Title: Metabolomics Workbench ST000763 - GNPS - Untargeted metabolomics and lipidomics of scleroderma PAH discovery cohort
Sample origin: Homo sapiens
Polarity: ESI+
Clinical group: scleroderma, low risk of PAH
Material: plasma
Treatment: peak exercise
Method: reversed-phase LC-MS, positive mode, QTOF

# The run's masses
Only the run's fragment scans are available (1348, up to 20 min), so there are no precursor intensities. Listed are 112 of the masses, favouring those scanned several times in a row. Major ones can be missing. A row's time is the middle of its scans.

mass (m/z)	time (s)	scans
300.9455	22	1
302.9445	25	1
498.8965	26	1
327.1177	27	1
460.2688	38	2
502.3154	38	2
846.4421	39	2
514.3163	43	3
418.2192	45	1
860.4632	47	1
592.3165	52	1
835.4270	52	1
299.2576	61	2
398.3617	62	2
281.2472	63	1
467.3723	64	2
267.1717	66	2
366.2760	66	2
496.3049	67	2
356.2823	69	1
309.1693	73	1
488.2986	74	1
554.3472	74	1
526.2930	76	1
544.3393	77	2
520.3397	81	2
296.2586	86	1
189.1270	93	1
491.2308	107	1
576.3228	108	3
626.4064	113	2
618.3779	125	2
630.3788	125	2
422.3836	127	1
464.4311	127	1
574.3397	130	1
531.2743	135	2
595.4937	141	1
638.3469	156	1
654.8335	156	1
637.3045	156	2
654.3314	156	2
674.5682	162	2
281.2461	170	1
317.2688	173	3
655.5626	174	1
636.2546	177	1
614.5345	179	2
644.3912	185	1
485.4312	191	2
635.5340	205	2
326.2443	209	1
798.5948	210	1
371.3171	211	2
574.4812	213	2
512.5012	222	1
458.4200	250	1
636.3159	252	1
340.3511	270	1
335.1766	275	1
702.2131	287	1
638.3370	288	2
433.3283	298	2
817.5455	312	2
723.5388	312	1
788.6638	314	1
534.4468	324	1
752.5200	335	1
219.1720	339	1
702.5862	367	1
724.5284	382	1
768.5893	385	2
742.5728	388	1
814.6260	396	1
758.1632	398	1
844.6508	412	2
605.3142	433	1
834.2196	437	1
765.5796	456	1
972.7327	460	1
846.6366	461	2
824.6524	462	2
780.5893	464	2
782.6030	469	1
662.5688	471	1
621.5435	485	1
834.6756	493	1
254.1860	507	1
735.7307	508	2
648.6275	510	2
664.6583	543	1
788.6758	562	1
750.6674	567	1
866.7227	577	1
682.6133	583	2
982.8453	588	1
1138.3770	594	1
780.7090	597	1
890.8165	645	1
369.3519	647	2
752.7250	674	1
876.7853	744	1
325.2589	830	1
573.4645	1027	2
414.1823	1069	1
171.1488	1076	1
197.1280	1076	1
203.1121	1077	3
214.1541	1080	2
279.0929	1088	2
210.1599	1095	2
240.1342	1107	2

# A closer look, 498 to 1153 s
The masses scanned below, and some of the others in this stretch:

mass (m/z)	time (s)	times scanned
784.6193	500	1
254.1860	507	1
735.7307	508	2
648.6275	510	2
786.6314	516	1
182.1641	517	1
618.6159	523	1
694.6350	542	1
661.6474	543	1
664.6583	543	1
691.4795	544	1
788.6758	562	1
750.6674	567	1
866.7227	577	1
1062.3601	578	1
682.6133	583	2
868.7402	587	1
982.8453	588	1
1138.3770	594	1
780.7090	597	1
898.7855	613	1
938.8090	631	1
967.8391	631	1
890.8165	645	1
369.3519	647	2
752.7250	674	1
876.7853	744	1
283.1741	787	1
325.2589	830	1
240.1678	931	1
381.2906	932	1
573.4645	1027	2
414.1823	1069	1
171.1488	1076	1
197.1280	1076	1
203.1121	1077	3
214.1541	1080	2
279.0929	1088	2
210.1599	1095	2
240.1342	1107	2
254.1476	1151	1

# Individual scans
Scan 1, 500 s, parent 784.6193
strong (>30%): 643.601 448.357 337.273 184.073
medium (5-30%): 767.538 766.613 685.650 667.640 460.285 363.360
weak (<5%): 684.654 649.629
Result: The ion is C45H87NO7P+. (p = 0.97). Likely class: Glycerophospholipids.
Assigned peaks: 184.073 C5H15NO4P+; 337.273 C21H37O3+; 448.357 C24H51NO4P+; 460.285 C23H43NO6P+; 643.601 C43H79O3+; 766.613 C45H85NO6P+ loss of H2O

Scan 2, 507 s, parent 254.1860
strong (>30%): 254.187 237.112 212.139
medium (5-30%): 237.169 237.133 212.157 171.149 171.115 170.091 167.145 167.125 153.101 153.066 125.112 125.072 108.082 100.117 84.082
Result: Precursor loses C3H6 to 212.139. By mass alone: 125.072 C6H9N2O+.

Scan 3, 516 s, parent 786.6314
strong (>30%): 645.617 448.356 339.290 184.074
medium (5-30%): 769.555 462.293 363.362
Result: The ion is C45H89NO7P+. (p = 1.00). Likely class: Glycerophospholipids.
Assigned peaks: 184.074 C5H15NO4P+; 339.290 C21H39O3+; 363.362 C25H47O+; 448.356 C24H51NO4P+; 645.617 C43H81O3+

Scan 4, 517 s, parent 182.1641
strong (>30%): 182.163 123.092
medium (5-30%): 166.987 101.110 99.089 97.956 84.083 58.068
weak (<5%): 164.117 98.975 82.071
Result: Precursor loses C3H9N to 123.092. By mass alone: 123.092 C7H11N2+.

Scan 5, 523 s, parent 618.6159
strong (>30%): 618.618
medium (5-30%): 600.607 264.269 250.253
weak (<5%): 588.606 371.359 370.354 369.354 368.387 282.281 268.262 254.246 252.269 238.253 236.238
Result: Fragments are those of a ceramide. Mass fits Cer 41:1;O2, C41H81NO3, as [M+H-H2O]+.
Assigned peaks: 236.238 C16H30N+; 238.253 C16H32N+; 250.253 C17H32N+; 252.269 C17H34N+; 264.269 C18H34N+; 282.281 C18H36NO+; 588.606 C40H78NO+ loss of CH2O; 600.607 C41H78NO+ loss of H2O; 618.618 C41H80NO2+ (precursor)

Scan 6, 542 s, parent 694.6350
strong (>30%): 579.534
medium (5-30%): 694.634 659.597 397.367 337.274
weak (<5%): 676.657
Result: Likely formula C43H80O5 ([M+NH4]+, ion C43H84NO5+). (p = 0.95). Likely class: Glycerolipids.
Assigned peaks: 337.274 C21H37O3+; 397.367 C25H49O3+; 579.534 C37H71O4+; 659.597 C43H79O4+ loss of H2O + NH3; 694.634 C43H84NO5+ (precursor)

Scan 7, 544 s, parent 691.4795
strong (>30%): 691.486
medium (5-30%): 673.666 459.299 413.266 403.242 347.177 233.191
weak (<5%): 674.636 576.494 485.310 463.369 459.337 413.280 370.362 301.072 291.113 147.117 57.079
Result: Formula candidates: C39H68N2O6P+, score 0.08.

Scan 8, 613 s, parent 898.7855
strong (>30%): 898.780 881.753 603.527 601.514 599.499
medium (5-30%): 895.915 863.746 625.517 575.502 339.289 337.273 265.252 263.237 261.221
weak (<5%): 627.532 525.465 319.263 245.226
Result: Level 4: C57H104NO6+.
Assigned peaks: 261.221 C18H29O+; 263.237 C18H31O+; 265.252 C18H33O+; 337.273 C21H37O3+; 339.289 C21H39O3+; 575.502 C37H67O4+; 603.527 C38H69NO4+•; 625.517 C41H69O4+; 863.746 C57H99O5+ loss of H2O + NH3; 898.780 C57H104NO6+ (precursor)

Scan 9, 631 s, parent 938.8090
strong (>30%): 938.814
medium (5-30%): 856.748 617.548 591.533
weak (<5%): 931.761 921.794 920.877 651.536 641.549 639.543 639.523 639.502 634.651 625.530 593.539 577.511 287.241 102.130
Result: Best ion formula, uncertain: C60H108NO6+.
Assigned peaks: 577.511 C36H67NO4+•; 591.533 C38H71O4+; 617.548 C40H73O4+; 634.651 C42H84NO2+; 639.502 C41H67O5+; 639.523 C41H69NO4+•; 641.549 C42H73O4+; 651.536 C43H71O4+; 921.794 C60H105O6+ loss of NH3; 938.814 C60H108NO6+ (precursor)

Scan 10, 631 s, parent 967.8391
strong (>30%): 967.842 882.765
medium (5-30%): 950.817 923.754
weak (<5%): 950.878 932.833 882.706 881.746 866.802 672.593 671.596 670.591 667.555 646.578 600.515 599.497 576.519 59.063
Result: Best ion formula, uncertain: C61H111N2O6+. This ion alone may not settle the call. (p = 0.57).
Assigned peaks: 881.746 C56H99NO6+•; 882.765 C57H102O6+•; 950.817 C61H108NO6+ loss of NH3; 967.842 C61H111N2O6+ (precursor)

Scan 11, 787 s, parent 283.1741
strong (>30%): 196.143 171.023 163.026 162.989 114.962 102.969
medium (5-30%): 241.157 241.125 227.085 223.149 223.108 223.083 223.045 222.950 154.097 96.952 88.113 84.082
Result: By mass alone: 84.082 C5H10N+.

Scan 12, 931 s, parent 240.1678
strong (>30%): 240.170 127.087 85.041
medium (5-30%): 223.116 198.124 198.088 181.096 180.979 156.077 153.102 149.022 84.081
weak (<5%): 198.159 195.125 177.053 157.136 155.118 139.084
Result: By mass alone: 84.081 C5H10N+.

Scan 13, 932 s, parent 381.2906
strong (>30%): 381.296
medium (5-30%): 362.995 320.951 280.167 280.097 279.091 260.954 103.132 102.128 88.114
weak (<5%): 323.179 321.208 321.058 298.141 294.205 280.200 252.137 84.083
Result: By mass alone: 102.128 C6H16N+.

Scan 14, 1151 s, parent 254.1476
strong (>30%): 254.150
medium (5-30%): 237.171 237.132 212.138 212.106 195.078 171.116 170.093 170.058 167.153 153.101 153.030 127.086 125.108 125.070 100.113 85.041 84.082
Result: Precursor loses C2H2O to 212.138. By mass alone: 125.108 C7H13N2+, 100.113 C6H14N+.

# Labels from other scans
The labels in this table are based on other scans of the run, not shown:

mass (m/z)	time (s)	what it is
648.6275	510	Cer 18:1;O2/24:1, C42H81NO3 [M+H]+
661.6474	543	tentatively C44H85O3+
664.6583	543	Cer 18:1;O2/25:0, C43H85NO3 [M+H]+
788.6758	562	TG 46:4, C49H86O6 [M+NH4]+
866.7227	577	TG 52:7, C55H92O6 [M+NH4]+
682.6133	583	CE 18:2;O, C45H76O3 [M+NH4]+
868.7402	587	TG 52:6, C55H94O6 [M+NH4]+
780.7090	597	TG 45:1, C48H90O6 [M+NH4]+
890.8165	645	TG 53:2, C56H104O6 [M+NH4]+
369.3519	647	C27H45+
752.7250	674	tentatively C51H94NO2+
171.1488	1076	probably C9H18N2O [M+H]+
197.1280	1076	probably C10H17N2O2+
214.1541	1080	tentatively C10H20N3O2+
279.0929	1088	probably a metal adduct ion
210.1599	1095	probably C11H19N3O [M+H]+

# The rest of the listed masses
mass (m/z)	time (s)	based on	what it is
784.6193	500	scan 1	C45H87NO7P+
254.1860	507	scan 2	unassigned
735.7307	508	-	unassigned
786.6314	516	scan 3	C45H89NO7P+
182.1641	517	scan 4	unassigned
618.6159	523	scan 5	Cer 41:1;O2, C41H81NO3 [M+H-H2O]+
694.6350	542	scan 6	probably C43H80O5 [M+NH4]+
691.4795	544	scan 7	unassigned
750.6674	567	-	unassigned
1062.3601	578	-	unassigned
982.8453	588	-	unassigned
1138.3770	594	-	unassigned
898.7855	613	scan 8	C57H104NO6+
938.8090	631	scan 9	tentatively C60H108NO6+
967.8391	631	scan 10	tentatively C61H111N2O6+
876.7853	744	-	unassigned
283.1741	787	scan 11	unassigned
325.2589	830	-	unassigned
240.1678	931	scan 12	unassigned
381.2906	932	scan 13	unassigned
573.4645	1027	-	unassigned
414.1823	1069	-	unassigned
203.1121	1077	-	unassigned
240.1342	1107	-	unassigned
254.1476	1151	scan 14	unassigned